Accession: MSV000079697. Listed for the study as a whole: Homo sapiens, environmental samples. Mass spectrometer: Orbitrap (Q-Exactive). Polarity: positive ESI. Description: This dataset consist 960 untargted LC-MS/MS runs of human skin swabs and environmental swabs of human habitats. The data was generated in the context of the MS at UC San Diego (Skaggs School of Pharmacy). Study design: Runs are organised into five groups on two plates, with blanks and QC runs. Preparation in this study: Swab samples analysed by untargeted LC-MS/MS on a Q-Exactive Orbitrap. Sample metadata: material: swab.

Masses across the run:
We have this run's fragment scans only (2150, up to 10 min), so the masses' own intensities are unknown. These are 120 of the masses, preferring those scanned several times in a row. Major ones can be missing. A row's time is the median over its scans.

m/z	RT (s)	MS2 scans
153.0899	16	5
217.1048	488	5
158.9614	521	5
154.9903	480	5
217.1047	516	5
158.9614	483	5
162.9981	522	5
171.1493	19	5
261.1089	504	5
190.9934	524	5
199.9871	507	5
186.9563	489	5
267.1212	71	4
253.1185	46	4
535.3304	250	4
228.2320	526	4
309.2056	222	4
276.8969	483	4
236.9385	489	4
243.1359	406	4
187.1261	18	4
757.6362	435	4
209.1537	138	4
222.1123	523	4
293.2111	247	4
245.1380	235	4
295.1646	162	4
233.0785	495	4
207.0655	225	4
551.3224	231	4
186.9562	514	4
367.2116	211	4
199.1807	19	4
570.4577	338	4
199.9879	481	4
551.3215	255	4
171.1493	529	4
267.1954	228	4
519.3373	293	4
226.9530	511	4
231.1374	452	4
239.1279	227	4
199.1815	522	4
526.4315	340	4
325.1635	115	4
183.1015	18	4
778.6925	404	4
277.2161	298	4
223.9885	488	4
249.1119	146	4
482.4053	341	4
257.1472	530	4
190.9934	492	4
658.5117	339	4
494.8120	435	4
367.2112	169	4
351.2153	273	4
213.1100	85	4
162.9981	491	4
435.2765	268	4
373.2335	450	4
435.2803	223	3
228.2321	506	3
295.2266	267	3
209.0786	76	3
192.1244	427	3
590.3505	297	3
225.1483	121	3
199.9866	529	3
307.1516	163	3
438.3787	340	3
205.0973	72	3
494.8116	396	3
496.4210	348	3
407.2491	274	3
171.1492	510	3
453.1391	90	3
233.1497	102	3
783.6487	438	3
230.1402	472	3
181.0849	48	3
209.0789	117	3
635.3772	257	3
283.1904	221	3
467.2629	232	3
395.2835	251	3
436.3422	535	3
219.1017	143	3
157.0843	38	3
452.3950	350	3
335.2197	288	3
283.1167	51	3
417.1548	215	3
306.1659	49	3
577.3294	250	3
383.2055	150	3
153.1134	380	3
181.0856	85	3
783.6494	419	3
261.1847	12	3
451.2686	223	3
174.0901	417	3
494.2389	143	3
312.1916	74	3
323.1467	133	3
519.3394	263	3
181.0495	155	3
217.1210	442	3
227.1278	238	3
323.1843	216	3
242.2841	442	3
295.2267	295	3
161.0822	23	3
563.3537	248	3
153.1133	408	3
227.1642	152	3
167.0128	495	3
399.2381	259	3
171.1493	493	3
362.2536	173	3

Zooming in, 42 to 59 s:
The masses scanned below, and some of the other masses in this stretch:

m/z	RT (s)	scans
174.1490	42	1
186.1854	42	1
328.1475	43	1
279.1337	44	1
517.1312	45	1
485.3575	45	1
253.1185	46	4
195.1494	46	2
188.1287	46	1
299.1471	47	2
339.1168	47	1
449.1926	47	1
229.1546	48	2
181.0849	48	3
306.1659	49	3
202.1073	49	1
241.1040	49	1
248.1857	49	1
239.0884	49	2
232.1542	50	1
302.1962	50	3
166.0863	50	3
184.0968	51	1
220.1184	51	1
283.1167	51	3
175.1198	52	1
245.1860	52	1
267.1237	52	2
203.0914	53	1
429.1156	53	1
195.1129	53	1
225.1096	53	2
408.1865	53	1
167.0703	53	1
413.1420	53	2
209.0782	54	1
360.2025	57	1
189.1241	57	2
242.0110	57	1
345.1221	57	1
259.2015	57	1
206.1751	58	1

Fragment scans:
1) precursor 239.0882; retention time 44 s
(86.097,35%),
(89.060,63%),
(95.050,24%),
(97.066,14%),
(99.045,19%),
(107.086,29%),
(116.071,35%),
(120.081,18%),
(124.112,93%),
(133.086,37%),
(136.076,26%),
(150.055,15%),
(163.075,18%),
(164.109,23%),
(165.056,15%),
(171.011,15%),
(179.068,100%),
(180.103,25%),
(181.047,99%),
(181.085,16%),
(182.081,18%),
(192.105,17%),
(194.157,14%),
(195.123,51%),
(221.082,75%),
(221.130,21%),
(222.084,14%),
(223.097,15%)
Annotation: Losses from the precursor: C2H4O2 to 179.068. By mass alone: 133.086 C6H13O3+, 107.086 C8H11+, 99.045 C5H7O2+, 95.050 C6H7O+, 89.060 C4H9O2+. Formula candidates: C8H19N2O2S2+, score 0.19.

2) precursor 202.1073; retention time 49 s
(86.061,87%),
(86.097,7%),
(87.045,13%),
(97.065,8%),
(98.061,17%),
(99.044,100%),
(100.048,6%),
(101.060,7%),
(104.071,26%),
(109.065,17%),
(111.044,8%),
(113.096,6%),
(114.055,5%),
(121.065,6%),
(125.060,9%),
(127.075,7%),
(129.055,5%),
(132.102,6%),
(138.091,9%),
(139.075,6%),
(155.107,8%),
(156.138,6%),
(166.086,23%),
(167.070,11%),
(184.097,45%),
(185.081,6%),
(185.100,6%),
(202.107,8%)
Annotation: Ion formula C9H16NO4+; adduct and structure open.
Fragment ions:
86.061 = C4H8NO+
86.097 = C5H12N+
87.045 = C4H7O2+
97.065 = C6H9O+
98.061 = C5H8NO+
99.044 = C5H7O2+
101.060 = C5H9O2+
104.071 = C4H10NO2+ (loss of C5H6O2)
109.065 = C7H9O+ (loss of C2H7NO3)
111.044 = C6H7O2+ (loss of C3H9NO2)
113.096 = C7H13O+ (loss of C2H3NO3)
114.055 = C5H8NO2+ (loss of C4H8O2)
121.065 = C8H9O+
125.060 = C7H9O2+ (loss of C2H7NO2)
127.075 = C7H11O2+ (loss of C2H5NO2)
129.055 = C6H9O3+ (loss of C3H7NO)
132.102 = C6H14NO2+ (loss of C3H2O2)
138.091 = C8H12NO+ (loss of CH2O2 + H2O)
139.075 = C8H11O2+ (loss of CH5NO2)
166.086 = C9H12NO2+ (loss of 2 H2O)
167.070 = C9H11O3+ (loss of H2O + NH3)
184.097 = C9H14NO3+ (loss of H2O)
185.081 = C9H13O4+ (loss of NH3)
202.107 = C9H16NO4+ precursor

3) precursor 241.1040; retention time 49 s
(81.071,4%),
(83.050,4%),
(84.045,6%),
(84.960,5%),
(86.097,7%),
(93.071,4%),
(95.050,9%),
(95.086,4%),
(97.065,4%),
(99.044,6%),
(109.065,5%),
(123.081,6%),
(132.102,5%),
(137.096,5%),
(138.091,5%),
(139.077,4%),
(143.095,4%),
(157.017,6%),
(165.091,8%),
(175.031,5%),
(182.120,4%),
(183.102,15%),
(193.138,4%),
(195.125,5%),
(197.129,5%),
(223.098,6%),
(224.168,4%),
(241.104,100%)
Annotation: By mass alone: 99.044 C5H7O2+, 97.065 C6H9O+, 95.086 C7H11+.

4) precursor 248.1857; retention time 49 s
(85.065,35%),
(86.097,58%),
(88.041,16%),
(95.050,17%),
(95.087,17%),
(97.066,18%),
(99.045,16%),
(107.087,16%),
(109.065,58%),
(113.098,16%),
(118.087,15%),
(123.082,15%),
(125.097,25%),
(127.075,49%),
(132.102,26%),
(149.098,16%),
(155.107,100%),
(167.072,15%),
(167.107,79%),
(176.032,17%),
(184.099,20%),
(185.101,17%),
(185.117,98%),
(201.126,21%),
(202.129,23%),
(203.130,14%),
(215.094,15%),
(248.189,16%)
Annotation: Best ion formula, uncertain: C12H26NO4+.
Fragment ions:
85.065 = C5H9O+
109.065 = C7H9O+
127.075 = C7H11O2+
155.107 = C9H15O2+
167.107 = C10H15O2+
185.117 = C10H17O3+

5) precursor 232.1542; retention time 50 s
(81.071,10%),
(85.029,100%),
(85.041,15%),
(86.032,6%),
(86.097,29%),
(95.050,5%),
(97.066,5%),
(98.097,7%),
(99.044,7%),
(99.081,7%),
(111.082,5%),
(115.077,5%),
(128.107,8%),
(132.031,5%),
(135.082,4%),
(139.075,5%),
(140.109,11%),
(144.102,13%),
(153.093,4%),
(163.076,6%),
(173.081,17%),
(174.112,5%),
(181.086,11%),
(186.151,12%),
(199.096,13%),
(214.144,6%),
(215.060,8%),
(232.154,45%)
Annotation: Level 3: CAR 4:0 | C11H21NO4 | [M+H]+. Branching and the place of the chain on the backbone are not determined.
Fragment ions:
81.071 = C6H9+
85.029 = C4H5O2+
86.097 = C5H12N+
95.050 = C6H7O+
98.097 = C6H12N+
99.044 = C5H7O2+
99.081 = C6H11O+
128.107 = C7H14NO+
139.075 = C8H11O2+
144.102 = C7H14NO2+ (loss of C4H8O2)
173.081 = C8H13O4+ (loss of C3H9N)
174.112 = C8H16NO3+ (loss of C3H6O)
214.144 = C11H20NO3+ (loss of H2O)
232.154 = C11H22NO4+ precursor

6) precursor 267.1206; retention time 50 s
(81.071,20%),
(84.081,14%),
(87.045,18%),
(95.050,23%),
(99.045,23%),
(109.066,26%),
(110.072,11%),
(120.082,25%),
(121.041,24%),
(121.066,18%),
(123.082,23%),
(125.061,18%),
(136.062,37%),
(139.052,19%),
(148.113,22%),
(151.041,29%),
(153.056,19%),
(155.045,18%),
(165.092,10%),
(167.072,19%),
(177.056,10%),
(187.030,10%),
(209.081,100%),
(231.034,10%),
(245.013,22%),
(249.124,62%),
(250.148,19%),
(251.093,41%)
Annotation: By mass alone: 84.081 C5H10N+.

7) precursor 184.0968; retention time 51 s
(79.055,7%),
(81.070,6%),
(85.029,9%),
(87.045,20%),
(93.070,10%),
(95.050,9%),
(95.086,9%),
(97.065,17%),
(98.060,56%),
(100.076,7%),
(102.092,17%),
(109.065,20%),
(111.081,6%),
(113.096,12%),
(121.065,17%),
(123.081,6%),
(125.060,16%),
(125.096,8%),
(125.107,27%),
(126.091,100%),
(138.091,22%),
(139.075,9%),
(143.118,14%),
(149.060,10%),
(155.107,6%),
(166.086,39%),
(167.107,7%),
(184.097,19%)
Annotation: Ion formula C9H14NO3+; adduct and structure open.
Fragment ions:
79.055 = C6H7+
81.070 = C6H9+
85.029 = C4H5O2+ (loss of C5H9NO)
87.045 = C4H7O2+ (loss of C5H7NO)
93.070 = C7H9+ (loss of C2H5NO3)
95.050 = C6H7O+ (loss of C3H7NO2)
95.086 = C7H11+ (loss of C2H3NO3)
97.065 = C6H9O+ (loss of C3H5NO2)
98.060 = C5H8NO+ (loss of C4H6O2)
100.076 = C5H10NO+ (loss of C4H4O2)
102.092 = C5H12NO+ (loss of C4H2O2)
109.065 = C7H9O+ (loss of C2H5NO2)
111.081 = C7H11O+ (loss of C2H3NO2)
113.096 = C7H13O+ (loss of C2HNO2)
121.065 = C8H9O+ (loss of CH5NO2)
125.060 = C7H9O2+ (loss of C2H5NO)
126.091 = C7H12NO+ (loss of C2H2O2)
138.091 = C8H12NO+ (loss of CH2O2)
139.075 = C8H11O2+ (loss of CH3NO)
149.060 = C9H9O2+ (loss of H2O + NH3)
166.086 = C9H12NO2+ (loss of H2O)
184.097 = C9H14NO3+ precursor

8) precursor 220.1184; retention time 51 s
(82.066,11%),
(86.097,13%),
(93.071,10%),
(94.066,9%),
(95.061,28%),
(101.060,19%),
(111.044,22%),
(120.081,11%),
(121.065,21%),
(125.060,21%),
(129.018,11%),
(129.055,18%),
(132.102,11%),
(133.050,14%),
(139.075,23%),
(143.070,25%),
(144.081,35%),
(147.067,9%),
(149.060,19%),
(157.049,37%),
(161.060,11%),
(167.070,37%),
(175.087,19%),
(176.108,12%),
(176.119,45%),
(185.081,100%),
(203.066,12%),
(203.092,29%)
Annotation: Likely formula C9H14O5 ([M+NH4]+, ion C9H18NO5+).
Fragment ions:
93.071 = C7H9+
101.060 = C5H9O2+
111.044 = C6H7O2+
121.065 = C8H9O+
125.060 = C7H9O2+
129.055 = C6H9O3+ (loss of C3H9NO2)
133.050 = C5H9O4+ (loss of C4H9NO)
139.075 = C8H11O2+
143.070 = C7H11O3+ (loss of C2H7NO2)
149.060 = C9H9O2+
157.049 = C7H9O4+
167.070 = C9H11O3+ (loss of 2 H2O + NH3)
185.081 = C9H13O4+ (loss of H2O + NH3)
203.092 = C9H15O5+ (loss of NH3)
Chance of each structure for C9H14O5 [M+NH4]+:
0.12 O=C(O)CCC1CCC(CC(=O)O)O1 (in silico)
0.88 none of these

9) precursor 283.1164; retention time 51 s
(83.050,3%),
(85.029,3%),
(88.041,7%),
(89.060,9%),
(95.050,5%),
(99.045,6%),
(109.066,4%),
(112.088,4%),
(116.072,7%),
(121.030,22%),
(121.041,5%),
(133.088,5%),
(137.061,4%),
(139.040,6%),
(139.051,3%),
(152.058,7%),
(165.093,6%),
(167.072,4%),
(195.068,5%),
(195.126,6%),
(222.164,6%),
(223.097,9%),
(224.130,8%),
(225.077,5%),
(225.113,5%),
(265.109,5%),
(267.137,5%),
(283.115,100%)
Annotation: By mass alone: 89.060 C4H9O2+, 85.029 C4H5O2+, 83.050 C5H7O+.

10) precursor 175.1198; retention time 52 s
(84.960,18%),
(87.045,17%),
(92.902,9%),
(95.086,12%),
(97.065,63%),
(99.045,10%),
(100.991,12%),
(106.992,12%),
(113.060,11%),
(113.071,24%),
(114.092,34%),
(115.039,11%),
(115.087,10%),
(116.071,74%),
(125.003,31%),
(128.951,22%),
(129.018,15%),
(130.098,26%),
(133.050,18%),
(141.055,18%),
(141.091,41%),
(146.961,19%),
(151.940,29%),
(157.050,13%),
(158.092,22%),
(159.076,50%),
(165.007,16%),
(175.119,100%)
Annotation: Likely Arginine, NC(N)=NCCCC(N)C(=O)O or a close isomer (C6H14N4O2, [M+H]+).

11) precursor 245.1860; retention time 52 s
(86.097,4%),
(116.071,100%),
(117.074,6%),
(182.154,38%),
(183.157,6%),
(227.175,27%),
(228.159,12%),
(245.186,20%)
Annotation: Likely formula C12H24N2O3 ([M+H]+, ion C12H25N2O3+). Class: Carboxylic acids and derivatives.
Fragment ions:
86.097 = C5H12N+
116.071 = C5H10NO2+
182.154 = C11H20NO+ (loss of CH5NO2)
227.175 = C12H23N2O2+ (loss of H2O)
228.159 = C12H22NO3+ (loss of NH3)
245.186 = C12H25N2O3+ precursor

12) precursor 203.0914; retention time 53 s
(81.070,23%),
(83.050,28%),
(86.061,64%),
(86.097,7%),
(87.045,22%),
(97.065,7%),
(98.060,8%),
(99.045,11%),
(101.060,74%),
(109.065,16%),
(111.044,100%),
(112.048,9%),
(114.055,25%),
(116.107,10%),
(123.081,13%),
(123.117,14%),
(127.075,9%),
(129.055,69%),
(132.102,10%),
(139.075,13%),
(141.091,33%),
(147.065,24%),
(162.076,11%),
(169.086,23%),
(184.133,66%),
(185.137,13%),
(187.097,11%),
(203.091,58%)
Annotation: Appears at about the same time as scan 8, and the two masses fit one molecule, C9H14O5, as [M+NH4]+ there and [M+H]+ here. The ion is then C9H15O5+.
Fragment ions:
81.070 = C6H9+
83.050 = C5H7O+
87.045 = C4H7O2+
97.065 = C6H9O+
99.045 = C5H7O2+
101.060 = C5H9O2+
109.065 = C7H9O+ (loss of C2H6O4)
111.044 = C6H7O2+ (loss of C3H8O3)
127.075 = C7H11O2+ (loss of C2H4O3)
129.055 = C6H9O3+ (loss of C3H6O2)
139.075 = C8H11O2+ (loss of CH2O2 + H2O)
141.091 = C8H13O2+ (loss of CH2O3)
147.065 = C6H11O4+ (loss of C3H4O)
203.091 = C9H15O5+ precursor

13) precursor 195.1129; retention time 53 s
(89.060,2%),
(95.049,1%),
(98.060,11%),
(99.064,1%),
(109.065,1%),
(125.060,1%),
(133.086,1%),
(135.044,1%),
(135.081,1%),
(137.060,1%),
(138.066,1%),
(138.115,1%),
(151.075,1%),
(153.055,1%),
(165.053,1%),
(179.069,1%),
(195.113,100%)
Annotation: Best ion formula, uncertain: C10H15N2O2+.
Fragment ions:
95.049 = C6H7O+
98.060 = C5H8NO+ (loss of C5H7NO)
109.065 = C7H9O+ (loss of C3H6N2O)
125.060 = C7H9O2+ (loss of C3H6N2)
135.044 = C8H7O2+ (loss of C2H8N2)
137.060 = C8H9O2+ (loss of C2H6N2)
151.075 = C9H11O2+ (loss of CH4N2)
195.113 = C10H15N2O2+ precursor

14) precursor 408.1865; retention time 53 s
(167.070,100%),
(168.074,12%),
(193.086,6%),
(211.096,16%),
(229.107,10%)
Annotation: [M+NH4]+ of C17H26O10; a weak lead is COc1cc(CC(O)CO)cc(OC)c1OC1OC(CO)C(O)C(O)C1O or something close to it.
Fragment ions:
167.070 = C9H11O3+
193.086 = C11H13O3+
211.096 = C11H15O4+
229.107 = C11H17O5+

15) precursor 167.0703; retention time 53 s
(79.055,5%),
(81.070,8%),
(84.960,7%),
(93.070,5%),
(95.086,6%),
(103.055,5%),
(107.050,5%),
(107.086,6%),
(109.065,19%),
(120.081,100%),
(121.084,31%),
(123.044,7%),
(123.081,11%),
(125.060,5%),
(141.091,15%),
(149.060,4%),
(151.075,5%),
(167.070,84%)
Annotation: Elutes with scan 8, and the two masses fit one molecule, C9H14O5, as [M+NH4]+ there and [M+H-2H2O]+ here. Going by this scan only: By mass alone: 123.044 C7H7O2+, 109.065 C7H9O+, 107.086 C8H11+, 107.050 C7H7O+, 95.086 C7H11+, 81.070 C6H9+, 79.055 C6H7+.

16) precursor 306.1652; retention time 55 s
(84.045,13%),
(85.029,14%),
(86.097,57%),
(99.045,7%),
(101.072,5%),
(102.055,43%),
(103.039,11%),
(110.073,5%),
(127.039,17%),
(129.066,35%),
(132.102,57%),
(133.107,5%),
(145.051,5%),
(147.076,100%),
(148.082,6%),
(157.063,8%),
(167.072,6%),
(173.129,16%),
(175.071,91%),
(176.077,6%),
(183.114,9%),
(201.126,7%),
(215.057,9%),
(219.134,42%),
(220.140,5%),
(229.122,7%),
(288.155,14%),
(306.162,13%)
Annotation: Likely formula C12H23N3O6 ([M+H]+, ion C12H24N3O6+). Class: Polypeptides.
Fragment ions:
84.045 = C4H6NO+
85.029 = C4H5O2+
86.097 = C5H12N+
102.055 = C4H8NO2+
103.039 = C4H7O3+
127.039 = C6H7O3+
129.066 = C5H9N2O2+
132.102 = C6H14NO2+
147.076 = C5H11N2O3+
173.129 = C8H17N2O2+
175.071 = C6H11N2O4+
183.114 = C9H15N2O2+
219.134 = C9H19N2O4+ (loss of C3H5NO2)
288.155 = C12H22N3O5+ (loss of H2O)
Chance of each structure for C12H23N3O6 [M+H]+:
0.14 Ser-Ser-Leu, CC(C)CC(NC(=O)C(CO)NC(=O)C(N)CO)C(=O)O
0.07 Ser-Ser-Ile, CCC(C)C(NC(=O)C(CO)NC(=O)C(N)CO)C(=O)O
0.79 none of these

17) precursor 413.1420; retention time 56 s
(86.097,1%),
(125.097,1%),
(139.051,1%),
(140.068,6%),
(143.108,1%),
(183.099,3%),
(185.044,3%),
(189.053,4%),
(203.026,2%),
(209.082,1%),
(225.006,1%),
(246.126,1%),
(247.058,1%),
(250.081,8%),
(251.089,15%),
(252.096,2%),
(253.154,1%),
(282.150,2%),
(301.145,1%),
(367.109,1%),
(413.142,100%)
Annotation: Elutes with scan 14, and the two masses fit one molecule, C17H26O10, as [M+NH4]+ there and [M+Na]+ here. The ion is then C17H26NaO10+.
Fragment ions:
183.099 = C8H16NaO3+
185.044 = C8H9O5+
189.053 = C9H10NaO3+
209.082 = C11H13O4+
247.058 = C11H12NaO5+
250.081 = C11H15NaO5+•
251.089 = C11H16NaO5+
413.142 = C17H26NaO10+ precursor
Chance of each structure for C17H26O10 [M+Na]+:
0.48 COc1cc(CC(O)CO)cc(OC)c1OC1OC(CO)C(O)C(O)C1O
0.52 none of these

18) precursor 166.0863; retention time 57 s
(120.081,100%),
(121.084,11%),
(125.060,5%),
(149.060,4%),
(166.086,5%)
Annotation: [M+H]+ of C9H11NO2. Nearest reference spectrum Phenylalanine, NC(Cc1ccccc1)C(=O)O; the fit is partial, so an isomer is as likely.
Fragment ions:
120.081 = C8H10N+ (loss of CH2O2)
149.060 = C9H9O2+ (loss of NH3)
166.086 = C9H12NO2+ precursor

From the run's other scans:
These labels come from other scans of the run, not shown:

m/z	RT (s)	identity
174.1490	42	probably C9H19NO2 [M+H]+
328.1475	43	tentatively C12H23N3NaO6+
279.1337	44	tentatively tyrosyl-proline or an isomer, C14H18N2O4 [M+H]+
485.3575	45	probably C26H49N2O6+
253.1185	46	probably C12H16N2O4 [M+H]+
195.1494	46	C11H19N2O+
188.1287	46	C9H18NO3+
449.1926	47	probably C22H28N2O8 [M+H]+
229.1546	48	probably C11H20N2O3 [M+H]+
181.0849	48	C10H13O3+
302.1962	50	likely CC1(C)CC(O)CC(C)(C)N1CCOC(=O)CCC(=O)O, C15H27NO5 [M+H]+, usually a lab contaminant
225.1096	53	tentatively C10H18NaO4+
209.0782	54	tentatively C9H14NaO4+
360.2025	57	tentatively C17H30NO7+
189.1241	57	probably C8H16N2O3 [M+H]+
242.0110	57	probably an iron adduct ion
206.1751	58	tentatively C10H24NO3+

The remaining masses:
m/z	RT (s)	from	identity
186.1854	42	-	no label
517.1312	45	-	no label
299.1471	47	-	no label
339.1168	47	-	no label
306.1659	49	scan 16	probably C12H23N3O6 [M+H]+
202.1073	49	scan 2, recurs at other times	C9H16NO4+ (perhaps background, or a peak's tail)
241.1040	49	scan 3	no label
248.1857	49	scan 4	tentatively C12H26NO4+
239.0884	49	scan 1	no label
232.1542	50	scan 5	CAR 4:0, C11H21NO4 [M+H]+
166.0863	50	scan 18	tentatively Phenylalanine or an isomer, C9H11NO2 [M+H]+
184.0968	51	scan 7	C9H14NO3+
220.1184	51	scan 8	probably C9H14O5 [M+NH4]+
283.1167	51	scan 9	no label
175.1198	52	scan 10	likely Arginine or an isomer, C6H14N4O2 [M+H]+
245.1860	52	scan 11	probably C12H24N2O3 [M+H]+
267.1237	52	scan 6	no label
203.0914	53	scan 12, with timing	probably [M+H]+ of the molecule that gives 220.1184 (C9H14O5)
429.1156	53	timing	probably [M+K]+ of the molecule that gives 408.1865 (tentatively COc1cc(CC(O)CO)cc(OC)c1OC1OC(CO)C(O)C(O)C1O or an isomer)
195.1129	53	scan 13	tentatively C10H15N2O2+
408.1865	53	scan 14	tentatively COc1cc(CC(O)CO)cc(OC)c1OC1OC(CO)C(O)C(O)C1O or an isomer, C17H26O10 [M+NH4]+
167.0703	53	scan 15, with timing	probably [M+H-2H2O]+ of the molecule that gives 220.1184 (C9H14O5)
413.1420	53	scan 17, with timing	probably [M+Na]+ of the molecule that gives 408.1865 (tentatively COc1cc(CC(O)CO)cc(OC)c1OC1OC(CO)C(O)C(O)C1O or an isomer)
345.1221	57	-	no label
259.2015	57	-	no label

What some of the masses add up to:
- At 51 s, 3 masses probably come from one molecule, C9H14O5: 220.1184 [M+NH4]+, 203.0914 [M+H]+ and 167.0703 [M+H-2H2O]+.
- At 53 s, 3 masses probably come from one molecule, tentatively COc1cc(CC(O)CO)cc(OC)c1OC1OC(CO)C(O)C(O)C1O or an isomer (C17H26O10): 408.1865 [M+NH4]+, 413.1420 [M+Na]+ and 429.1156 [M+K]+.